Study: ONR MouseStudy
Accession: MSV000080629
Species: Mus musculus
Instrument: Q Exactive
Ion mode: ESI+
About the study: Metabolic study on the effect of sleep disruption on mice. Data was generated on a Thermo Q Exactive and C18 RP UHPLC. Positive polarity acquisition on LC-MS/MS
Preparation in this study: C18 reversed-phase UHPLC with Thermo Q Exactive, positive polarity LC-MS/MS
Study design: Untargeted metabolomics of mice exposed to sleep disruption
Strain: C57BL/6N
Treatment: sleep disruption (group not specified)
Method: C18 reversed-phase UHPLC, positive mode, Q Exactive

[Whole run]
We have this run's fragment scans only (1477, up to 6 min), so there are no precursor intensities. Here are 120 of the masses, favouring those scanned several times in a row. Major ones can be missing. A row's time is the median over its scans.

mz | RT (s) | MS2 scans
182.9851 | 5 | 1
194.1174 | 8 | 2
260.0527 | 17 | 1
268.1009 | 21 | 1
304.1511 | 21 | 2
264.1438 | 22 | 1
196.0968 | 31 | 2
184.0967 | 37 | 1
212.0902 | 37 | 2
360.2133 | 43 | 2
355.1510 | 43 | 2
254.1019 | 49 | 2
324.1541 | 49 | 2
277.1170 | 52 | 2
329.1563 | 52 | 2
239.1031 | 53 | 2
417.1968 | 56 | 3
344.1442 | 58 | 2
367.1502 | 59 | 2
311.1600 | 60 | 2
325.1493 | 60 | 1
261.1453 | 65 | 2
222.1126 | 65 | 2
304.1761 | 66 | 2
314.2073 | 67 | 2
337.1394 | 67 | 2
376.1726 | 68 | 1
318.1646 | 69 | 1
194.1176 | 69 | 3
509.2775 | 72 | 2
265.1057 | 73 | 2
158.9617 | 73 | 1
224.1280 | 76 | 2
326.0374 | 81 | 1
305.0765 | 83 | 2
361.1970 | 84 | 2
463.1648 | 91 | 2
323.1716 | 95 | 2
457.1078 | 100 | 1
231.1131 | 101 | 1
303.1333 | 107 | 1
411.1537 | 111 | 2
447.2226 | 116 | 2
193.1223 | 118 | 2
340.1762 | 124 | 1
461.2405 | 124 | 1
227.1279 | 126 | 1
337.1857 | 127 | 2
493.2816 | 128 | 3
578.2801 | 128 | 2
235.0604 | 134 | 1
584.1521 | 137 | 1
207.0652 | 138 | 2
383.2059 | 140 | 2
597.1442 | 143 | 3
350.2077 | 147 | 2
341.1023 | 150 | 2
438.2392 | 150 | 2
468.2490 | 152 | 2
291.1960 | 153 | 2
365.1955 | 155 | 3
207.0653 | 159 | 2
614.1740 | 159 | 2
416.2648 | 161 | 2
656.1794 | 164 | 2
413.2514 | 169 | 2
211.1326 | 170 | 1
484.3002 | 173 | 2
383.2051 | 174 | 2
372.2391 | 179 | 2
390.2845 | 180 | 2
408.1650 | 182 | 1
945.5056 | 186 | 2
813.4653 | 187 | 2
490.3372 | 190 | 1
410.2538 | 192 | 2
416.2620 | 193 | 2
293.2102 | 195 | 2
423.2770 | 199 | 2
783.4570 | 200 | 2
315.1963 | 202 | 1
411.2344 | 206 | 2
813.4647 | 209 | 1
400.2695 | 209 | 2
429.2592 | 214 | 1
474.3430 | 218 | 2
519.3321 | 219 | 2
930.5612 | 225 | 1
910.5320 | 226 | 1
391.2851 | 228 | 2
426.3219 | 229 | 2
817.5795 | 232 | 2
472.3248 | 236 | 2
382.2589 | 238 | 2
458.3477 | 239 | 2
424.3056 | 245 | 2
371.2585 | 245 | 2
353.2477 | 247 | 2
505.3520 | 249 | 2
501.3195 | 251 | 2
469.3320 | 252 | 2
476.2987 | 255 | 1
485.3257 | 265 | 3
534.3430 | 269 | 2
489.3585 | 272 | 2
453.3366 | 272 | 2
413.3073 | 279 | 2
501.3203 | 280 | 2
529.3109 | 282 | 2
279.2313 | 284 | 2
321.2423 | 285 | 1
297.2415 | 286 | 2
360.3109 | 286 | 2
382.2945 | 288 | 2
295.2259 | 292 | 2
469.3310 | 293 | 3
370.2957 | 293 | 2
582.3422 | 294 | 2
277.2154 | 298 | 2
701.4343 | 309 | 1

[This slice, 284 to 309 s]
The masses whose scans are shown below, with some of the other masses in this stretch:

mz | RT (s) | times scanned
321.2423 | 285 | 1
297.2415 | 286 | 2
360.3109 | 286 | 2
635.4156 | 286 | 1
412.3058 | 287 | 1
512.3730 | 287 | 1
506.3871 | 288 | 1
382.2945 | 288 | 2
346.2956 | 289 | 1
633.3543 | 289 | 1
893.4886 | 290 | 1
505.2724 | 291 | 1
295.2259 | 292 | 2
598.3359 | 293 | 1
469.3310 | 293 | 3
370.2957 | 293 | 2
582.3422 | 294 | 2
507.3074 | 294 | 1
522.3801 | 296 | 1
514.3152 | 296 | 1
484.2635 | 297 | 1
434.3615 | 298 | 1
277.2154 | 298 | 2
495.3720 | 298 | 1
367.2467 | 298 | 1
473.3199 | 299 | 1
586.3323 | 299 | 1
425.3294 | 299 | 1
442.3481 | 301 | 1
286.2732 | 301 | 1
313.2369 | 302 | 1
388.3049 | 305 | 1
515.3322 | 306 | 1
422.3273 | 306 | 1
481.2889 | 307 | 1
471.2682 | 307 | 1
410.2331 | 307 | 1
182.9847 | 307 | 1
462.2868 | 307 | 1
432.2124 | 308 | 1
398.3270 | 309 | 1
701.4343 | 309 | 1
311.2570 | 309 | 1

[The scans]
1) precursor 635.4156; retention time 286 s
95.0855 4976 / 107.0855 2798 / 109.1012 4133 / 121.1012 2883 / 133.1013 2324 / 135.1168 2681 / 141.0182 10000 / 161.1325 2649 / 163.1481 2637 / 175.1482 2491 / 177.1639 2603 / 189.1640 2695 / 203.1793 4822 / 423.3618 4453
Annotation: C36H59O9+; most likely C36H58O9 as [M+H]+. No structure assigned.
Fragment ions: 423.3618 C30H47O+ | 203.1793 C15H23+ | 189.1640 C14H21+ | 177.1639 C13H21+ | 175.1482 C13H19+ | 163.1481 C12H19+ | 161.1325 C12H17+ | 141.0182 C6H5O4+ | 135.1168 C10H15+ | 133.1013 C10H13+ | 121.1012 C9H13+ | 109.1012 C8H13+ | 107.0855 C8H11+ | 95.0855 C7H11+
Candidates for C36H58O9 [M+H]+, with the chance of each: soyasapogenol B 3-O-beta-glucuronide, CC1(C)CC(O)C2(C)CCC3(C)C(=CCC4C5(C)CCC(OC6OC(C(=O)O)C(O)C(O)C6O)C(C)(CO)C5CCC43C)C2C1, p=0.17 | something else, p=0.83

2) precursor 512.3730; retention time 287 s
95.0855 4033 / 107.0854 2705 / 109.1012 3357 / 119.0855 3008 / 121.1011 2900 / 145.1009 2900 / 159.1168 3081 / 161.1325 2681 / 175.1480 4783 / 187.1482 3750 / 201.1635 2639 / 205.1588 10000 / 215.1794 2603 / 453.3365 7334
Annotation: Ion formula probably C32H50NO4+. Another ion of the same compound would help confirm this.
Fragment ions: 453.3365 C30H45O3+ (C2H5NO lost) | 215.1794 C16H23+ | 205.1588 C14H21O+ | 201.1635 C15H21+ | 187.1482 C14H19+ | 175.1480 C13H19+ | 161.1325 C12H17+ | 159.1168 C12H15+ | 145.1009 C11H13+ | 121.1011 C9H13+ | 119.0855 C9H11+ | 109.1012 C8H13+ | 107.0854 C8H11+ | 95.0855 C7H11+

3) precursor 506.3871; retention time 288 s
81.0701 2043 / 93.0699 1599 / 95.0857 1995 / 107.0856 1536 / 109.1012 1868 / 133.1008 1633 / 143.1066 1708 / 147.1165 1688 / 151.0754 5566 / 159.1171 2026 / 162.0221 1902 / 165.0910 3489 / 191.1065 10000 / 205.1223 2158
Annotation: Ion formula probably C30H52NO5+. A better scan would help confirm this.
Fragment ions: 205.1223 C13H17O2+ | 191.1065 C12H15O2+ | 165.0910 C10H13O2+ | 159.1171 C12H15+ | 151.0754 C9H11O2+ | 147.1165 C11H15+ | 143.1066 C8H15O2+ | 133.1008 C10H13+ | 109.1012 C8H13+ | 107.0856 C8H11+ | 95.0857 C7H11+ | 93.0699 C7H9+ | 81.0701 C6H9+

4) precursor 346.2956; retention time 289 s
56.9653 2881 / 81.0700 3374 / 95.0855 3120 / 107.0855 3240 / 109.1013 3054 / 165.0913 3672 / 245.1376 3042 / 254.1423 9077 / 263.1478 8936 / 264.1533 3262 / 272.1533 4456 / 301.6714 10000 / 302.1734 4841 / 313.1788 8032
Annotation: Ion formula C19H40NO4+; adduct and structure open. A better scan would help confirm this. Some main peaks are unassigned, so the spectrum may be mixed.

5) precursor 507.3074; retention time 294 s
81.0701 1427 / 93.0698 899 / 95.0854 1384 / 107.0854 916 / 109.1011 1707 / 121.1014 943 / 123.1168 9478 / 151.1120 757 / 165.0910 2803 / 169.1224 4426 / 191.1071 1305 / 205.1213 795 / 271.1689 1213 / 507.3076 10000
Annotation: Ion formula probably C30H44NaO5+. Another ion of the same compound would help confirm this.
Fragment ions: 507.3076 C30H44NaO5+ precursor | 271.1689 C18H23O2+ | 205.1213 C13H17O2+ | 191.1071 C12H15O2+ | 169.1224 C10H17O2+ | 165.0910 C10H13O2+ | 151.1120 C10H15O+ | 123.1168 C9H15+ | 121.1014 C9H13+ | 109.1011 C8H13+ | 107.0854 C8H11+ | 95.0854 C7H11+ | 93.0698 C7H9+ | 81.0701 C6H9+

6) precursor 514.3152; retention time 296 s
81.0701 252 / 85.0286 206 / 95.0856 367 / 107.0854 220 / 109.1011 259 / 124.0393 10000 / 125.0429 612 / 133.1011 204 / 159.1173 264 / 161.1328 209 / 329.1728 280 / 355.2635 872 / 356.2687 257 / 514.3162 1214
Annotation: Tentatively CC(CCC(=O)O)C1CCC2C3C(O)CC4CC(OC(=O)c5ccncc5)CCC4(C)C3CC(O)C12C or a related isomer (C30H43NO6, [M+H]+).
Fragment ions: 514.3162 C30H44NO6+ precursor | 355.2635 C24H35O2+ | 124.0393 C6H6NO2+
Candidates for C30H43NO6 [M+H]+, with the chance of each: CC(CCC(=O)O)C1CCC2C3C(O)CC4CC(OC(=O)c5ccncc5)CCC4(C)C3CC(O)C12C, p=0.40 | CC(CCC(=O)O)C1CCC2C3C(O)CC4CC(OC(=O)c5cccnc5)CCC4(C)C3CC(O)C12C (in silico), p=0.06 | something else, p=0.54

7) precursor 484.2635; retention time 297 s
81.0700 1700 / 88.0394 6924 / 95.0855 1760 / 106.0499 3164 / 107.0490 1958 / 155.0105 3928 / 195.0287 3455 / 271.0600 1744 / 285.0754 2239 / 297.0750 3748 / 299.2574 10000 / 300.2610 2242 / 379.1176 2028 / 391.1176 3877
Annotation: Tentatively the lipid LPS 15:0 (C21H42NO9P, [M+H]+). A better scan would help confirm this.
Fragment ions: 299.2574 C18H35O3+ | 297.0750 C10H18O8P+ | 195.0287 C9H7O5+ | 155.0105 C3H8O5P+ | 107.0490 C7H7O+ | 106.0499 C3H8NO3+ | 95.0855 C7H11+ | 88.0394 C3H6NO2+ | 81.0700 C6H9+

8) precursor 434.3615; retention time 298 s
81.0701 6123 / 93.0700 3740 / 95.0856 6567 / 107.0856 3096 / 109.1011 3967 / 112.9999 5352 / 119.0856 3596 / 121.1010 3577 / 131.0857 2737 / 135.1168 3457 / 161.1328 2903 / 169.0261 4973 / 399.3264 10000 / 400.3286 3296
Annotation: C27H48NO3+; most likely C27H44O3 as [M+NH4]+. No structure assigned.
Fragment ions: 399.3264 C27H43O2+ (H2O + NH3 lost) | 161.1328 C12H17+ | 135.1168 C10H15+ | 131.0857 C10H11+ | 121.1010 C9H13+ | 119.0856 C9H11+ | 109.1011 C8H13+ | 107.0856 C8H11+ | 95.0856 C7H11+ | 93.0700 C7H9+ | 81.0701 C6H9+

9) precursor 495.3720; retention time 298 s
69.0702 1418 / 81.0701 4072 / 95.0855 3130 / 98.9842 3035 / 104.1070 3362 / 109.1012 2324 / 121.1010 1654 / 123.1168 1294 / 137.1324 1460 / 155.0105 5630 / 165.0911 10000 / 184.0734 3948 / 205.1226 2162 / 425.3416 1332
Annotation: Low-mass fragments fit 137.1324 C10H17+, 123.1168 C9H15+, 121.1010 C9H13+, 109.1012 C8H13+, 104.1070 C5H14NO+, 95.0855 C7H11+, 81.0701 C6H9+, 69.0702 C5H9+. Possible markers: 104.1070 (choline).

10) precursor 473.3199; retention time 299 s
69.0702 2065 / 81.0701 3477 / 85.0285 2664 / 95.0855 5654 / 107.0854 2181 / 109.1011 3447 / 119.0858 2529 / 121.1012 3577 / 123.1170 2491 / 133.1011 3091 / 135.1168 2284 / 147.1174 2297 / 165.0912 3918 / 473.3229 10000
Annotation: Tentatively trihydroxycholestanoic acid, CC(CCCC(C)C1CCC2C3C(O)CC4CC(O)CCC4(C)C3CC(O)C12C)C(=O)O (C27H46O5, [M+Na]+). Another ion of the same compound would help confirm this.
Fragment ions: 473.3229 C27H46NaO5+ precursor | 165.0912 C10H13O2+ | 147.1174 C11H15+ | 135.1168 C10H15+ | 133.1011 C10H13+ | 123.1170 C9H15+ | 121.1012 C9H13+ | 119.0858 C9H11+ | 109.1011 C8H13+ | 107.0854 C8H11+ | 95.0855 C7H11+ | 85.0285 C4H5O2+ | 81.0701 C6H9+ | 69.0702 C5H9+

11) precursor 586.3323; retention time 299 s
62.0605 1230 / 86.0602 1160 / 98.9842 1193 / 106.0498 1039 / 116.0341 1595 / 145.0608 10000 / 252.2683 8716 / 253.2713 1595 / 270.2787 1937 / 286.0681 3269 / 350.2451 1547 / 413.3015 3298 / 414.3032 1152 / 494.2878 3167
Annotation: Low-mass fragments fit 116.0341 C4H6NO3+, 106.0498 C3H8NO3+, 86.0602 C4H8NO+, 62.0605 C2H8NO+.

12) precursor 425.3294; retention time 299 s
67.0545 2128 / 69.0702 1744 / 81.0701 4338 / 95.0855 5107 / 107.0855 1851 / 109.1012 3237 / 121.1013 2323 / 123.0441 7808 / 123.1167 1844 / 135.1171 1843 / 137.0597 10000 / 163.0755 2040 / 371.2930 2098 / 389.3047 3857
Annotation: Low-mass fragments fit 135.1171 C10H15+, 123.1167 C9H15+, 121.1013 C9H13+, 109.1012 C8H13+, 107.0855 C8H11+, 95.0855 C7H11+, 81.0701 C6H9+, 69.0702 C5H9+, 67.0545 C5H7+.

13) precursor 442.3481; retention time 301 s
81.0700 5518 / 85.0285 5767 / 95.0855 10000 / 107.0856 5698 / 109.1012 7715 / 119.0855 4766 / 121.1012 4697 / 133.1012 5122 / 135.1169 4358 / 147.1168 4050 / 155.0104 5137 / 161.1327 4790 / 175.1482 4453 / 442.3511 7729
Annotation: Low-mass fragments fit 161.1327 C12H17+, 147.1168 C11H15+, 135.1169 C10H15+, 133.1012 C10H13+, 121.1012 C9H13+, 119.0855 C9H11+, 109.1012 C8H13+, 107.0856 C8H11+, 95.0855 C7H11+, 85.0285 C4H5O2+, 81.0700 C6H9+.

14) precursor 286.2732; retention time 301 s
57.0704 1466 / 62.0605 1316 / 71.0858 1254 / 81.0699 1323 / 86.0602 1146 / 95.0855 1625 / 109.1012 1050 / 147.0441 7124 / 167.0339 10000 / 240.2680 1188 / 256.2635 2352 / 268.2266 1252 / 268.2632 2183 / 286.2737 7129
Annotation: Ion formula probably C17H36NO2+.

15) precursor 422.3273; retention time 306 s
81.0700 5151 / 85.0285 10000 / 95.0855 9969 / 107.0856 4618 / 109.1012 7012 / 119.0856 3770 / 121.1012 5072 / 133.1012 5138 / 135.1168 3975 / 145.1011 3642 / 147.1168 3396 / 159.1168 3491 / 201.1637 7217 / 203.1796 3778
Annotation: Ion formula C25H44NO4+; adduct and structure open. A better scan would help confirm this.
Fragment ions: 203.1796 C15H23+ | 201.1637 C15H21+ | 159.1168 C12H15+ | 147.1168 C11H15+ | 145.1011 C11H13+ | 135.1168 C10H15+ | 133.1012 C10H13+ | 121.1012 C9H13+ | 119.0856 C9H11+ | 109.1012 C8H13+ | 107.0856 C8H11+ | 95.0855 C7H11+ | 85.0285 C4H5O2+ | 81.0700 C6H9+

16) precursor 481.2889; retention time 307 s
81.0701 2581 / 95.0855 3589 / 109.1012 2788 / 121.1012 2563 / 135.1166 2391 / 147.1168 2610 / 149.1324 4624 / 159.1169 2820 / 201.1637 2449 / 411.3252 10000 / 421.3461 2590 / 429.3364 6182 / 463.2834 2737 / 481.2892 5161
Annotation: Low-mass fragments fit 159.1169 C12H15+, 149.1324 C11H17+, 147.1168 C11H15+, 135.1166 C10H15+, 121.1012 C9H13+, 109.1012 C8H13+, 95.0855 C7H11+, 81.0701 C6H9+.

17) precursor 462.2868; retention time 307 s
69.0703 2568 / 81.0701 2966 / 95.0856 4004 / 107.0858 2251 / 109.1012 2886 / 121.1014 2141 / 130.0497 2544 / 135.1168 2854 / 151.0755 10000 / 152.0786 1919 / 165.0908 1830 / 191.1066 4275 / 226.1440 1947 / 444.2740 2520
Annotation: Formula candidates: C26H40NO6+, score 0.64. Top candidate: [M+H]+ of C26H39NO6. Under C26H40NO6+: fragments: 444.2740 C26H38NO5+, 226.1440 C12H20NO3+, 191.1066 C12H15O2+, 165.0908 C10H13O2+, 151.0755 C9H11O2+, 135.1168 C10H15+, 130.0497 C5H8NO3+, 121.1014 C9H13+, 109.1012 C8H13+, 107.0858 C8H11+, 95.0856 C7H11+, 81.0701 C6H9+, 69.0703 C5H9+.

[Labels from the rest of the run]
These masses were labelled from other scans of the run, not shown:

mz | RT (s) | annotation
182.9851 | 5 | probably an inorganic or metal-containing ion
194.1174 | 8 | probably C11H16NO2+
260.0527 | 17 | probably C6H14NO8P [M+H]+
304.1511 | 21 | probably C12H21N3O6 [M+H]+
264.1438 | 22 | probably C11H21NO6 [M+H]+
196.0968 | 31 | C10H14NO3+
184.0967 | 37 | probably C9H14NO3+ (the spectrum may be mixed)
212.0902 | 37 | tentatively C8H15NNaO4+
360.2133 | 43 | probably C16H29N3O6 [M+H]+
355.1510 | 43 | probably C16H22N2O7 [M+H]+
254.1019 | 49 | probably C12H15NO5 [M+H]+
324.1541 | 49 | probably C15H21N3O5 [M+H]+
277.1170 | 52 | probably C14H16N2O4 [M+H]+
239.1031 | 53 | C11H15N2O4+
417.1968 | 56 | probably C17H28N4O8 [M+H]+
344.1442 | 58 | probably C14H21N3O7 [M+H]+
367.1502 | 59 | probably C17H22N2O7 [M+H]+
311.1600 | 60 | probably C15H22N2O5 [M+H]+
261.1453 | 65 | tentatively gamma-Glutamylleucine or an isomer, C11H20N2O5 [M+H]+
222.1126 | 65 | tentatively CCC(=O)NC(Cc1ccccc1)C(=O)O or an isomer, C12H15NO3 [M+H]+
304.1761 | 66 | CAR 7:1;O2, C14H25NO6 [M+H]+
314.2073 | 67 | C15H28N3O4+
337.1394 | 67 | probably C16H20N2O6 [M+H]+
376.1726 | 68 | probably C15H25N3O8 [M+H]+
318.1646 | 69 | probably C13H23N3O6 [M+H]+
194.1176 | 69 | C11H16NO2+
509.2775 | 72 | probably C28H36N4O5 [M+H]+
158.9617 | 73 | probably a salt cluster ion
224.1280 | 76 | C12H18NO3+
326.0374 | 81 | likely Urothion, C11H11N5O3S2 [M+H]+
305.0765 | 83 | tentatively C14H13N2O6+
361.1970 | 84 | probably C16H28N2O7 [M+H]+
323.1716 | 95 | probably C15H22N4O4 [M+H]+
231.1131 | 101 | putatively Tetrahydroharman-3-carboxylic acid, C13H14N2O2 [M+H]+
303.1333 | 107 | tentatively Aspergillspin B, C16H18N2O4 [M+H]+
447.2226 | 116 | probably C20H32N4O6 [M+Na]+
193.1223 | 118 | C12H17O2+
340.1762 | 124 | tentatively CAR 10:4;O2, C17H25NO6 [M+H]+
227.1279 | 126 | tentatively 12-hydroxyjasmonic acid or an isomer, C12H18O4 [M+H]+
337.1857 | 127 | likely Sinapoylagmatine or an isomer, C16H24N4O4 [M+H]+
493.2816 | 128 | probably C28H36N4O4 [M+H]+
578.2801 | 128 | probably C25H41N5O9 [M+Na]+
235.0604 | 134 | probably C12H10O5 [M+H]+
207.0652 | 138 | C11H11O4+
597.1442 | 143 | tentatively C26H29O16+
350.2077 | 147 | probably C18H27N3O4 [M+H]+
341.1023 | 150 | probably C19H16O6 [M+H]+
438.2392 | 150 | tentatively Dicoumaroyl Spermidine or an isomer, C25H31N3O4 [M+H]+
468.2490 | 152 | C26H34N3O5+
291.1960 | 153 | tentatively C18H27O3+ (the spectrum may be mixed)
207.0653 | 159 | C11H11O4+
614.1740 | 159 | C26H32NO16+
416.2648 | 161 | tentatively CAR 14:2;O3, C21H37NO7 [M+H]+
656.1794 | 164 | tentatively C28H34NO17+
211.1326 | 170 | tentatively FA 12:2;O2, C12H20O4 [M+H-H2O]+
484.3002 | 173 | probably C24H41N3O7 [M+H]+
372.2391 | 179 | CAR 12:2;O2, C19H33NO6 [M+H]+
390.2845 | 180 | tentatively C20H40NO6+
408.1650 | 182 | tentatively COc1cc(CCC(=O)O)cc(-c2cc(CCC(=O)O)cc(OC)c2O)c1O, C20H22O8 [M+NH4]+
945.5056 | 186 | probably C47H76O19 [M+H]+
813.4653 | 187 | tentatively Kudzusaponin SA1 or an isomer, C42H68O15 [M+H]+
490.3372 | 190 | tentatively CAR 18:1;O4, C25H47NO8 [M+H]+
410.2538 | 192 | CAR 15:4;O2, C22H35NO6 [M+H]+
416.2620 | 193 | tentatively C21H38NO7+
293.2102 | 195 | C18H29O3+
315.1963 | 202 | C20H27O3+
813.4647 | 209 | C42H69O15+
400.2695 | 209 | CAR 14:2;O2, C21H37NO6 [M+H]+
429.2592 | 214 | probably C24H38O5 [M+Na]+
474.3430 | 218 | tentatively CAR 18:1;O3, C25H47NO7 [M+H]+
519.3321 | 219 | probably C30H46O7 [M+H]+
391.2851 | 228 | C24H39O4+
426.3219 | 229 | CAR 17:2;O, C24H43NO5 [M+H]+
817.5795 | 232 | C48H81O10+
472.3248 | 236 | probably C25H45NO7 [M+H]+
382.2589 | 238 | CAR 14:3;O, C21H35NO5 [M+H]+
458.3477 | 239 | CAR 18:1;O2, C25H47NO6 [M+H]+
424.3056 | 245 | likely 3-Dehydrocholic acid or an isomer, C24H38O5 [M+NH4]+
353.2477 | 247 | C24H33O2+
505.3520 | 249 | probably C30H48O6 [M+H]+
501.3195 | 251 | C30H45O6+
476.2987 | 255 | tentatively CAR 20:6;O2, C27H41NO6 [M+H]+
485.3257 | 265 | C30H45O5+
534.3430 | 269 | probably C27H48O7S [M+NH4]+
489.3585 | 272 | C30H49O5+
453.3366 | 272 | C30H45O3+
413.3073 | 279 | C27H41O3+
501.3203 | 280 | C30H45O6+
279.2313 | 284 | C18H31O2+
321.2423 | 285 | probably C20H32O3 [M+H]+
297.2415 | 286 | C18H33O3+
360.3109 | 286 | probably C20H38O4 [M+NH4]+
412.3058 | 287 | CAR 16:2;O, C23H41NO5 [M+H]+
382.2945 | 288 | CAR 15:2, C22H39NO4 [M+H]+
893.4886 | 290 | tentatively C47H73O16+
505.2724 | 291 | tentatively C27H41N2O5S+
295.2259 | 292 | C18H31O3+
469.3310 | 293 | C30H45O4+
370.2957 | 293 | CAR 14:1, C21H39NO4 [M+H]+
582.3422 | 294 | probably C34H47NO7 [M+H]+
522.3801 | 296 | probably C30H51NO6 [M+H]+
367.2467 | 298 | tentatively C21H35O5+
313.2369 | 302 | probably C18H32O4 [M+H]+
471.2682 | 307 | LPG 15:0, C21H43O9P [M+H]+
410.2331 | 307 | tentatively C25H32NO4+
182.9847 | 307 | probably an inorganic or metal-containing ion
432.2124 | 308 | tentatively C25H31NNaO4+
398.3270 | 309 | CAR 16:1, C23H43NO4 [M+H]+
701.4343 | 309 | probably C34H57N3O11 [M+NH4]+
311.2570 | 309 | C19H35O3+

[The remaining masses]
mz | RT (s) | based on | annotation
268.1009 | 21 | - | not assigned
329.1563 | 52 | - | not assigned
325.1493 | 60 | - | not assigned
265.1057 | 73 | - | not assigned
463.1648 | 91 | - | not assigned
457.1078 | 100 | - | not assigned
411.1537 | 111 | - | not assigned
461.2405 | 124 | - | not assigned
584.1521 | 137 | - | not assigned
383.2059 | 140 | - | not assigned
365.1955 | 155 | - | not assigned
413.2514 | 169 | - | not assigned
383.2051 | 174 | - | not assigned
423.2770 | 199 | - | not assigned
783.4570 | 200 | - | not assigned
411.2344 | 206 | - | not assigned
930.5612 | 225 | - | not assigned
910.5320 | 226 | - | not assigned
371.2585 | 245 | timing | probably [M+H-2H2O]+ of the molecule that gives 424.3056 (likely 3-Dehydrocholic acid or an isomer)
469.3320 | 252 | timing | probably [M+H-2H2O]+ of the molecule that gives 505.3520 (C30H48O6)
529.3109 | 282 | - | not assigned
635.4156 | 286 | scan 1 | probably C36H58O9 [M+H]+
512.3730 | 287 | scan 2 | tentatively C32H50NO4+
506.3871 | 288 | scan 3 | tentatively C30H52NO5+
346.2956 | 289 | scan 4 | probably C19H40NO4+ (the spectrum may be mixed)
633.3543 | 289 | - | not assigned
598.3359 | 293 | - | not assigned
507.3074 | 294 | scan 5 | tentatively C30H44NaO5+
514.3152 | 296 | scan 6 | tentatively CC(CCC(=O)O)C1CCC2C3C(O)CC4CC(OC(=O)c5ccncc5)CCC4(C)C3CC(O)C12C or an isomer, C30H43NO6 [M+H]+
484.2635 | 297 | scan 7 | tentatively LPS 15:0, C21H42NO9P [M+H]+
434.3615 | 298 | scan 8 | probably C27H44O3 [M+NH4]+
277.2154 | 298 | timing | probably [M+H-2H2O]+ of the molecule that gives 313.2369 (C18H32O4)
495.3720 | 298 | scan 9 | not assigned
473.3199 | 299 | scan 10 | tentatively trihydroxycholestanoic acid, C27H46O5 [M+Na]+
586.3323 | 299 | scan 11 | not assigned
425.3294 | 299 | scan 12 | not assigned
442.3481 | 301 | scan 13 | not assigned
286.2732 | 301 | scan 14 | tentatively C17H36NO2+
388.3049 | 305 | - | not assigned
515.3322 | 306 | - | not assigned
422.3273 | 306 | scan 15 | probably C25H44NO4+
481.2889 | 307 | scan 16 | not assigned
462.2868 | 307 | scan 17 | not assigned

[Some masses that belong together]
- At 245 s, 2 masses probably come from one molecule, likely 3-Dehydrocholic acid or an isomer (C24H38O5): 424.3056 [M+NH4]+ and 371.2585 [M+H-2H2O]+.
- At 249 s, 2 masses probably come from one molecule, C30H48O6: 505.3520 [M+H]+ and 469.3320 [M+H-2H2O]+.
- At 302 s, 2 masses probably come from one molecule, C18H32O4: 313.2369 [M+H]+ and 277.2154 [M+H-2H2O]+.